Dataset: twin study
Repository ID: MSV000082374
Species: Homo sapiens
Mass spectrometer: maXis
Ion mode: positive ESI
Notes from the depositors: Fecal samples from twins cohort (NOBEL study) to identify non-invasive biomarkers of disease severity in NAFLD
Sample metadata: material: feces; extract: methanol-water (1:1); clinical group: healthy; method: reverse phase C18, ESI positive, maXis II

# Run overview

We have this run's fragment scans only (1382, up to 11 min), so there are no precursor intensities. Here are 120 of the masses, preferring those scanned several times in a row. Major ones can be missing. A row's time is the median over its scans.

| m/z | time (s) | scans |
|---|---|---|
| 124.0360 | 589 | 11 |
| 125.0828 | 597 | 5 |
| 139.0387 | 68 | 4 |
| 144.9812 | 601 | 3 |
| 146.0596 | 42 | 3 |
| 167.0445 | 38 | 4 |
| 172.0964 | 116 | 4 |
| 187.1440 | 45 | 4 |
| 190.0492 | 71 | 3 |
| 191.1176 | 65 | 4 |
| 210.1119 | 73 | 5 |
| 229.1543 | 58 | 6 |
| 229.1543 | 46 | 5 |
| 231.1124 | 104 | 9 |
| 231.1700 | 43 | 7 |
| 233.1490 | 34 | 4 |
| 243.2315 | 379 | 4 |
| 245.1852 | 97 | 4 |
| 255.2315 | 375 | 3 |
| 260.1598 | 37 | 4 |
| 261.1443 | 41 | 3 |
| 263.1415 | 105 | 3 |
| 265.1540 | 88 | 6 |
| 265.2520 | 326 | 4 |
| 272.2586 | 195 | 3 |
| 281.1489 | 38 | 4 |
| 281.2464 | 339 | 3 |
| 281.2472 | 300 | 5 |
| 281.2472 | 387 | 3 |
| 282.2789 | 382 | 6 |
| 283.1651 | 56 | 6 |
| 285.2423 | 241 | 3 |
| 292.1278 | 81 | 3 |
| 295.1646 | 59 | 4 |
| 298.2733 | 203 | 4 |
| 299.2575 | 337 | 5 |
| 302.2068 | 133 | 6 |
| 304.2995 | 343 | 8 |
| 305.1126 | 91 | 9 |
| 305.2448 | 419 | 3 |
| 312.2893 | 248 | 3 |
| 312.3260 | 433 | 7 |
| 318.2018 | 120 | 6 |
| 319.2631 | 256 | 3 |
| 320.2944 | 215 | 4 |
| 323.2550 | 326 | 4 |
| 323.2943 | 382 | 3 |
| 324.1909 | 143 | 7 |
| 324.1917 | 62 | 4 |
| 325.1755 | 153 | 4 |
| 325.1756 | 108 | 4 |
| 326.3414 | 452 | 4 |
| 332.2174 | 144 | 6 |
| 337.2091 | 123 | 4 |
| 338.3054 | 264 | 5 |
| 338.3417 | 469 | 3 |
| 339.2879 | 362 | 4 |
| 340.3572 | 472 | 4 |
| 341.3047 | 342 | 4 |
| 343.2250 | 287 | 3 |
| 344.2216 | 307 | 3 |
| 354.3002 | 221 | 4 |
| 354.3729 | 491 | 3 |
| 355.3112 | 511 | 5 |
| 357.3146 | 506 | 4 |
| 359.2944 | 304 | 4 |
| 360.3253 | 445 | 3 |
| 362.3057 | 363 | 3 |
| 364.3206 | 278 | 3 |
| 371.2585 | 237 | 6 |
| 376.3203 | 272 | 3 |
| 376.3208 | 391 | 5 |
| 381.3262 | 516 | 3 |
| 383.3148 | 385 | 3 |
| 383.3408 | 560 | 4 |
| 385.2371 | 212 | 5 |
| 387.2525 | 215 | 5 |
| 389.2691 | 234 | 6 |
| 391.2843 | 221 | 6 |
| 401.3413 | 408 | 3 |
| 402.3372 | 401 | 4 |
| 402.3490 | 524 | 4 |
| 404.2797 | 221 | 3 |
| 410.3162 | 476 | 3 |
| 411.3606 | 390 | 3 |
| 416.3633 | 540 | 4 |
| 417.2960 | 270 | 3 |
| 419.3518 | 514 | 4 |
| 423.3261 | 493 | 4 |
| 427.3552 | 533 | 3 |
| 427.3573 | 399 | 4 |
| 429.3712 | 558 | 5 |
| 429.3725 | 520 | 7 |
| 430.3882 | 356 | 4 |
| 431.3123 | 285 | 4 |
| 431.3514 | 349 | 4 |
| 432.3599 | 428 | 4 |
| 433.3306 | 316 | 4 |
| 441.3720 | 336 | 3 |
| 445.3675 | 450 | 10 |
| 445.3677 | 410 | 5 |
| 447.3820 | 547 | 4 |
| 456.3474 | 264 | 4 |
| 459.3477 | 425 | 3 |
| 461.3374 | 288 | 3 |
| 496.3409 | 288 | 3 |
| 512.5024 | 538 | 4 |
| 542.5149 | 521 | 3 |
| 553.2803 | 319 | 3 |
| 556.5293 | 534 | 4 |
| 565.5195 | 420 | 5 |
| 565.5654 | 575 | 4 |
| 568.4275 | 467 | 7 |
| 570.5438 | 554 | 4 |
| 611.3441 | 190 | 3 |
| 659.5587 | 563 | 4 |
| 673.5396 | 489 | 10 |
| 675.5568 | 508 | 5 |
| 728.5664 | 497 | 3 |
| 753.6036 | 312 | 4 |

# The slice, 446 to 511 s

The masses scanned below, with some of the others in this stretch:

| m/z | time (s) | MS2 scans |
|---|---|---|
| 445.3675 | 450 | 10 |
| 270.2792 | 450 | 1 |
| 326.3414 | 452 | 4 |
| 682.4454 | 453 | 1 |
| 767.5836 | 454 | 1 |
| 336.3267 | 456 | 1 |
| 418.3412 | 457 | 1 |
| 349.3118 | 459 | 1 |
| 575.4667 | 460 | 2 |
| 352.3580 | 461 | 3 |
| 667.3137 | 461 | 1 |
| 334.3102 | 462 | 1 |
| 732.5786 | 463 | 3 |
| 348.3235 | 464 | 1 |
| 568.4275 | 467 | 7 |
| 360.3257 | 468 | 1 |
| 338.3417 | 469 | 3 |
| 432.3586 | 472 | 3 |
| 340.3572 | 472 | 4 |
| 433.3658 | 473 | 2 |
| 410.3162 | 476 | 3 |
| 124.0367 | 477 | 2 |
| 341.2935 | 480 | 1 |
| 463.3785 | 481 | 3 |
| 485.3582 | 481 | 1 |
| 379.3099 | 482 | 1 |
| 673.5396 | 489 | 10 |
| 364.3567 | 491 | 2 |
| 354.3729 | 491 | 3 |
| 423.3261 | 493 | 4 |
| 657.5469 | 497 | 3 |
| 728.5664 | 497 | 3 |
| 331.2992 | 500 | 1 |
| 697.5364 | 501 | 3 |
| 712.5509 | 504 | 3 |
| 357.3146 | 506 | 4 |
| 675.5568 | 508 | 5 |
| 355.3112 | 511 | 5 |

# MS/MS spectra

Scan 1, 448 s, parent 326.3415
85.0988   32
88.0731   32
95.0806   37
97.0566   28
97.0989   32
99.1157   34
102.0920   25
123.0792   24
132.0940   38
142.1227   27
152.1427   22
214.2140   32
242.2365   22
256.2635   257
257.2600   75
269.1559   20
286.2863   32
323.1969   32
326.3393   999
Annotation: Likely amylamine-C16:0, CCCCCCCCCCCCCCCC(=O)NCCCCC or a close isomer (C21H43NO, [M+H]+).

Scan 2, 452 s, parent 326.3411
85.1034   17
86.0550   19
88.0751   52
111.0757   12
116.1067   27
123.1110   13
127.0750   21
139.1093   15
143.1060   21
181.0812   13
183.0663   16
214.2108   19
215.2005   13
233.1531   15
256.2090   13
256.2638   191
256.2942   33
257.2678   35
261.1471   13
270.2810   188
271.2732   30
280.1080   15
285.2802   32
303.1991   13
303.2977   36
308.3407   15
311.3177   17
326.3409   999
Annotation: Likely amylamine-C16:0, CCCCCCCCCCCCCCCC(=O)NCCCCC or a close isomer (C21H43NO, [M+H]+).

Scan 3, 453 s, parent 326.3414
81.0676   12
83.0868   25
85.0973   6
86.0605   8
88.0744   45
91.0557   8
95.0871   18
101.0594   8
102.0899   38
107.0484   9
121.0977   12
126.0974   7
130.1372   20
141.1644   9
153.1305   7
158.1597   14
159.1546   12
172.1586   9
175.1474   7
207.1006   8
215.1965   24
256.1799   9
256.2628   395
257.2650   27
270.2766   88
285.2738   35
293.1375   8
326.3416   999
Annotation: Tentatively amylamine-C16:0, CCCCCCCCCCCCCCCC(=O)NCCCCC or a related isomer (C21H43NO, [M+H]+). A better scan would help confirm this.
Assigned peaks: 88.0744 = C4H10NO+; 256.2628 = C16H34NO+ (loss of C5H10); 326.3416 = precursor
Candidates for C21H43NO [M+H]+, with the chance of each: amylamine-C16:0, CCCCCCCCCCCCCCCC(=O)NCCCCC 4%; N-(3-methylbutyl)hexadecanamide, CCCCCCCCCCCCCCCC(=O)NCCC(C)C 3%; N-butylheptadecanamide, CCCCCCCCCCCCCCCCC(=O)NCCCC 3%; other 90%

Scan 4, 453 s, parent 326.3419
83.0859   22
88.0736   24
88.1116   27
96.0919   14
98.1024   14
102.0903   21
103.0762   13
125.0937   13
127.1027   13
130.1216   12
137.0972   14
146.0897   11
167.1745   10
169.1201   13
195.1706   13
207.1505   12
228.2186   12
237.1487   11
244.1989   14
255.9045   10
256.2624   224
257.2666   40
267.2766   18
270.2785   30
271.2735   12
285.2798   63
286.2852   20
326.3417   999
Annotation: Tentatively amylamine-C16:0, CCCCCCCCCCCCCCCC(=O)NCCCCC or a related isomer (C21H43NO, [M+H]+). Likely class: Fatty Acyls.
Assigned peaks: 83.0859 = C6H11+; 88.1116 = C5H14N+; 102.0903 = C5H12NO+; 130.1216 = C7H16NO+; 256.2624 = C16H34NO+ (loss of C5H10); 270.2785 = C17H36NO+ (loss of C4H8); 326.3417 = precursor
Candidates for C21H43NO [M+H]+, with the chance of each: amylamine-C16:0, CCCCCCCCCCCCCCCC(=O)NCCCCC 5%; N-(3-methylbutyl)hexadecanamide, CCCCCCCCCCCCCCCC(=O)NCCC(C)C 4%; N-butylheptadecanamide, CCCCCCCCCCCCCCCCC(=O)NCCCC 4%; other 87%

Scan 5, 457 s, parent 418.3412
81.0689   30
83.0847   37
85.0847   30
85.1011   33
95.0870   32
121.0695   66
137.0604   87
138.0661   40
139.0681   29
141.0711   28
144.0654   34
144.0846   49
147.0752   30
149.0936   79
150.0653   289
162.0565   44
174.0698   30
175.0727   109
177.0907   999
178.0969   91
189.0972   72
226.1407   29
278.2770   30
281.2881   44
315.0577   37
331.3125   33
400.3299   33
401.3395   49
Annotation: Formula candidates: C25H44N3O2+ 0.85. The first would be C25H43N3O2 as [M+H]+. Under C25H44N3O2+: fragment formulas: 177.0907 C11H13O2+, 150.0653 C7H8N3O+, 137.0604 C8H9O2+. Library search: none.

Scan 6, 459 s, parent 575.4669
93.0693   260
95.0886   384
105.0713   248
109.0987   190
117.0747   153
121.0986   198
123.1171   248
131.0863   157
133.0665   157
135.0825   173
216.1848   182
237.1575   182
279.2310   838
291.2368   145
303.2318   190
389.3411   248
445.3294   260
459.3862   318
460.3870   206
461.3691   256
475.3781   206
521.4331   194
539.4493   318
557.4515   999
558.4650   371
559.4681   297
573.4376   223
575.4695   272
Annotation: Tentative composition C36H63O5+.

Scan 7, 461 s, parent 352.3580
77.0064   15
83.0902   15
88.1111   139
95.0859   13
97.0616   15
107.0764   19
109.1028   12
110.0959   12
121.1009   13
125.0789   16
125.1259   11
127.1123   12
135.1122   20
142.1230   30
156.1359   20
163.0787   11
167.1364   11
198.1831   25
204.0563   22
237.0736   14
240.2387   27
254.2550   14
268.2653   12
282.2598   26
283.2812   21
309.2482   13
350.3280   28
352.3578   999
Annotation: Likely amylamine-C18:1, CCCCCCCCC=CCCCCCCCC(=O)NCCCCC or a close isomer (C23H45NO, [M+H]+).

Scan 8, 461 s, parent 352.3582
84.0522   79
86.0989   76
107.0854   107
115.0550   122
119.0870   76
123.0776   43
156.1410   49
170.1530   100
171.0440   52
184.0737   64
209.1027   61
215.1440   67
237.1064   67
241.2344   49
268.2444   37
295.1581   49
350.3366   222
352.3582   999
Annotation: Tentative composition C23H46NO+. A better scan would help confirm this.

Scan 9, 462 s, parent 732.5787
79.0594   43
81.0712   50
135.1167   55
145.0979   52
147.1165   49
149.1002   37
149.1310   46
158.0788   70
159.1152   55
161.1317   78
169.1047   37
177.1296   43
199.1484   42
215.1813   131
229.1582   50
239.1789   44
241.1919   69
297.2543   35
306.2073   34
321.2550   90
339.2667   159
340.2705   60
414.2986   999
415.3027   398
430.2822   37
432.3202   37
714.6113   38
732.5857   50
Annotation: C44H78NO7+; most likely C44H77NO7 as [M+H]+. No structure assigned.
Assigned peaks: 135.1167 = C10H15+; 147.1165 = C11H15+; 161.1317 = C12H17+; 199.1484 = C15H19+; 229.1582 = C16H21O+; 239.1789 = C18H23+; 321.2550 = C24H33+; 339.2667 = C24H35O+; 414.2986 = C26H40NO3+
Candidates for C44H77NO7 [M+H]+, with the chance of each: CCCCCCC(O)CCCCCCCCCCC(=O)OC1CCC2(C)C(CCC3C2CC(O)C2(C)C(C(C)CCC(=O)NCC(=O)O)CCC32)C1 (in silico) 16%; other 84%

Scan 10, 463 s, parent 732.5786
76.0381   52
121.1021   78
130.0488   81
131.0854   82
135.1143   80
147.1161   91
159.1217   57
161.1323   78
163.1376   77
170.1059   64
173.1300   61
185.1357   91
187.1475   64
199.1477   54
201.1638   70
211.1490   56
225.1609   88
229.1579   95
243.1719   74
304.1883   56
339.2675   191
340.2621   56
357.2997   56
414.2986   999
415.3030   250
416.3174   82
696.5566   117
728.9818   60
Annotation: C44H78NO7+; most likely C44H77NO7 as [M+H]+. No structure assigned. A better scan would help confirm this.
Assigned peaks: 76.0381 = C2H6NO2+; 130.0488 = C5H8NO3+; 131.0854 = C10H11+; 147.1161 = C11H15+; 161.1323 = C12H17+; 187.1475 = C14H19+; 199.1477 = C15H19+; 201.1638 = C15H21+; 211.1490 = C16H19+; 229.1579 = C16H21O+; 304.1883 = C18H26NO3+; 339.2675 = C24H35O+; 340.2621 = C23H34NO+; 357.2997 = C21H41O4+; 414.2986 = C26H40NO3+; 416.3174 = C26H42NO3+; 696.5566 = C44H74NO5+ (loss of 2 H2O)
Candidates for C44H77NO7 [M+H]+, with the chance of each: CCCCCCC(O)CCCCCCCCCCC(=O)OC1CCC2(C)C(CCC3C2CC(O)C2(C)C(C(C)CCC(=O)NCC(=O)O)CCC32)C1 (in silico) 13%; other 87%

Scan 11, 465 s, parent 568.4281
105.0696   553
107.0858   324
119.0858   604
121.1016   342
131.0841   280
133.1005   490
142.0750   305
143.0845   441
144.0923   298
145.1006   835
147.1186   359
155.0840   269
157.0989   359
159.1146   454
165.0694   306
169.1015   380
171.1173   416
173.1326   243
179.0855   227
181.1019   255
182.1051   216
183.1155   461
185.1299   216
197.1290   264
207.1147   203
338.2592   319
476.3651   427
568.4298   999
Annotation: Small ions: 173.1326 C13H17+, 171.1173 C13H15+, 169.1015 C13H13+, 145.1006 C11H13+, 133.1005 C10H13+, 121.1016 C9H13+, 119.0858 C9H11+, 107.0858 C8H11+, 105.0696 C8H9+. No formula scored well. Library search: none.

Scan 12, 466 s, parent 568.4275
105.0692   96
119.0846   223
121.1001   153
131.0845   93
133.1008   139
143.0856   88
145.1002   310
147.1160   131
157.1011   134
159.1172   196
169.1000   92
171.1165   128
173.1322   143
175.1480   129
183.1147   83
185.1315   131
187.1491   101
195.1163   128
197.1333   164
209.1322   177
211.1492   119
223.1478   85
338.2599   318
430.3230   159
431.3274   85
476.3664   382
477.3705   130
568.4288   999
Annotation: Small ions: 173.1322 C13H17+, 171.1165 C13H15+, 159.1172 C12H15+, 157.1011 C12H13+, 147.1160 C11H15+, 143.0856 C11H11+, 133.1008 C10H13+, 105.0692 C8H9+. Formula candidates: C36H59NO2P+ 0.08. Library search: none.

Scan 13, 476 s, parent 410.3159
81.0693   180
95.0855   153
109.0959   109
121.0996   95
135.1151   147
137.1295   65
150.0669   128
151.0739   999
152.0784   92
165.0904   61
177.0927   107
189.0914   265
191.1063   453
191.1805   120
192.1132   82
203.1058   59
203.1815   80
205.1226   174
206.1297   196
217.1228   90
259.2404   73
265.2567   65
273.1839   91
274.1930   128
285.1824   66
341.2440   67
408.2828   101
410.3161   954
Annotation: Small ions: 95.0855 C7H11+, 81.0693 C6H9+. No formula scored well. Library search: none.

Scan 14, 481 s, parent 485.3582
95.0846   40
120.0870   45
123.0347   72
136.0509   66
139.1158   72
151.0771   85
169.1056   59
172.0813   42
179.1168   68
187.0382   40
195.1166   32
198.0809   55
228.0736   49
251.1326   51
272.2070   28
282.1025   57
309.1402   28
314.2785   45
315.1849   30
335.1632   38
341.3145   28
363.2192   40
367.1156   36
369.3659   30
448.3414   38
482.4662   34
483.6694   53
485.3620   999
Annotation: Ion formula C29H50NaO4+; adduct and structure open. Another ion of the same compound would help confirm this.

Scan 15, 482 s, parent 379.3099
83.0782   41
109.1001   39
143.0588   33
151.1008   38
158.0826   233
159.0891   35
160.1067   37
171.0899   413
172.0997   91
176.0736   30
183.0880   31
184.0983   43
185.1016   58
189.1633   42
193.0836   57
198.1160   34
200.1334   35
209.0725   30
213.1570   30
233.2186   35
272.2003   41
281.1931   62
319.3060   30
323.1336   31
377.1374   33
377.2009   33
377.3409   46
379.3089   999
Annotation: Tentative composition C26H39N2+.

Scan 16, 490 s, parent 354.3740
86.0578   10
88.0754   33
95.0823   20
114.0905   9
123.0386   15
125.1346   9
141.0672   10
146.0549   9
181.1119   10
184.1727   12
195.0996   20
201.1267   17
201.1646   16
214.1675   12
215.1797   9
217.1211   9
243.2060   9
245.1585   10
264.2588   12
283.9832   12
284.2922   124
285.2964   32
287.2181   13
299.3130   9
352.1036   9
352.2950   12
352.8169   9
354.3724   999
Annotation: Likely amylamine-C18:0, CCCCCCCCCCCCCCCCCC(=O)NCCCCC or a close isomer (C23H47NO, [M+H]+).
Assigned peaks: 88.0754 = C4H10NO+; 114.0905 = C6H12NO+; 284.2922 = C18H38NO+ (loss of C5H10); 354.3724 = precursor

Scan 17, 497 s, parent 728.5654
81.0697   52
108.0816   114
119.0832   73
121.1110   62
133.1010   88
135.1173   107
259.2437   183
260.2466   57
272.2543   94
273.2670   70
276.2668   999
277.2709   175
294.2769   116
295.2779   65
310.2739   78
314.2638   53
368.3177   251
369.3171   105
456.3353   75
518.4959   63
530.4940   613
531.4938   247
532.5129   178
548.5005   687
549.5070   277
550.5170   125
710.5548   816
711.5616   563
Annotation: Lipid HexCer 35:2;O3 (C41H77NO9, [M+H]+); chains and positions are not fixed.
Assigned peaks: 81.0697 = C6H9+; 108.0816 = C7H10N+; 133.1010 = C10H13+; 135.1173 = C10H15+; 276.2668 = C19H34N+; 294.2769 = C19H36NO+; 310.2739 = C19H36NO2+; 368.3177 = C22H42NO3+; 369.3171 = C26H41O+; 518.4959 = C34H64NO2+; 530.4940 = C35H64NO2+; 548.5005 = C35H66NO3+; 550.5170 = C35H68NO3+; 710.5548 = C41H76NO8+ (loss of H2O); 711.5616 = C41H77NO8+•

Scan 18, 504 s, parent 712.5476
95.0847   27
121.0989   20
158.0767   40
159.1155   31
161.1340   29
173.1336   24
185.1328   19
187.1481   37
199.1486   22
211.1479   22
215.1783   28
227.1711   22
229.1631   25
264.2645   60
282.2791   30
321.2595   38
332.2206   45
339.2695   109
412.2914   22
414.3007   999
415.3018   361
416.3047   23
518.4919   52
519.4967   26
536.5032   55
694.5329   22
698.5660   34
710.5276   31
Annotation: C44H74NO6+; most likely C44H73NO6 as [M+H]+. No structure assigned. Likely class: Steroids and steroid derivatives.
Assigned peaks: 332.2206 = C20H30NO3+; 339.2695 = C24H35O+; 414.3007 = C26H40NO3+; 518.4919 = C34H64NO2+; 536.5032 = C34H66NO3+
Candidates for C44H73NO6 [M+H]+, with the chance of each: CCCCCC=CCC=CCCCCCCCC(=O)OC1CCC2(C)C(CCC3C2CC(O)C2(C)C(C(C)CCC(=O)NCC(=O)O)CCC32)C1 48%; other 52%

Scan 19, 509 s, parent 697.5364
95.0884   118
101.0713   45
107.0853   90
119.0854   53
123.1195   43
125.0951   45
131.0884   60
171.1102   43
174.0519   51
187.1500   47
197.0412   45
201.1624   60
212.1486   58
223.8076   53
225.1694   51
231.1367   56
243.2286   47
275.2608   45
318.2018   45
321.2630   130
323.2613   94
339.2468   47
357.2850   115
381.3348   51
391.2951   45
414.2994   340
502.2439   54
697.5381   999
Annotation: Small ions: 119.0854 C9H11+, 107.0853 C8H11+, 101.0713 C4H9N2O+. No formula scored well. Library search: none.

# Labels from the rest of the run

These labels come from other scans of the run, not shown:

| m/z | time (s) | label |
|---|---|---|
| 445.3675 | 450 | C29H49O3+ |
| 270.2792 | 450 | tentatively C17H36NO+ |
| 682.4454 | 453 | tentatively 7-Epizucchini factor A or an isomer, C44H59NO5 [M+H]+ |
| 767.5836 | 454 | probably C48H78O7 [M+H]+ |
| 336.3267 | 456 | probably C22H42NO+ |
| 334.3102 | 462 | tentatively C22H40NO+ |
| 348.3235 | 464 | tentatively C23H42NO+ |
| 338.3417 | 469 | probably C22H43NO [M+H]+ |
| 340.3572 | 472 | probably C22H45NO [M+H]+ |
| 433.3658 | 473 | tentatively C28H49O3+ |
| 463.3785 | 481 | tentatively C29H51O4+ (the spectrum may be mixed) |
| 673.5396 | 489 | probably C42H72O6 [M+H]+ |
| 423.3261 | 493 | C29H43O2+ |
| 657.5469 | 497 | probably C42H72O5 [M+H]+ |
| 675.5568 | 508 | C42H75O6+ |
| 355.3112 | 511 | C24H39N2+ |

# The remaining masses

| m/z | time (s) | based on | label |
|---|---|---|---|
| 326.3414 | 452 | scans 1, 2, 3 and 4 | likely amylamine-C16:0 or an isomer, C21H43NO [M+H]+, usually a lab contaminant |
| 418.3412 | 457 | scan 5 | unknown |
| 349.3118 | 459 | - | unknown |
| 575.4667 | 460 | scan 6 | tentatively C36H63O5+ |
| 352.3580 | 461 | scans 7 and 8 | likely amylamine-C18:1 or an isomer, C23H45NO [M+H]+, usually a lab contaminant |
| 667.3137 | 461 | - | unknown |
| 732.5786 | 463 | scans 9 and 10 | probably C44H77NO7 [M+H]+ |
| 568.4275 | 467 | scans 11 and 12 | unknown |
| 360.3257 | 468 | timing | probably [M+Na]+ of the molecule that gives 338.3417 (C22H43NO) |
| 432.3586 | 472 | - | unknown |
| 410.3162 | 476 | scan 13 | unknown |
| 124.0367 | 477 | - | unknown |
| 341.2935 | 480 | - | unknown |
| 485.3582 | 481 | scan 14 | probably C29H50NaO4+ |
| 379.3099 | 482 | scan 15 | tentatively C26H39N2+ |
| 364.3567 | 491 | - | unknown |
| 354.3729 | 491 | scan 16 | likely amylamine-C18:0 or an isomer, C23H47NO [M+H]+ |
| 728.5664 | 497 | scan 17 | HexCer 35:2;O3, C41H77NO9 [M+H]+ |
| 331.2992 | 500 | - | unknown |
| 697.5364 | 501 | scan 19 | unknown |
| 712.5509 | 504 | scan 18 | probably C44H73NO6 [M+H]+ |
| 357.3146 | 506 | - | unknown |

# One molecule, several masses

- At 469 s, 2 masses probably come from one molecule, C22H43NO: 338.3417 [M+H]+ and 360.3257 [M+Na]+.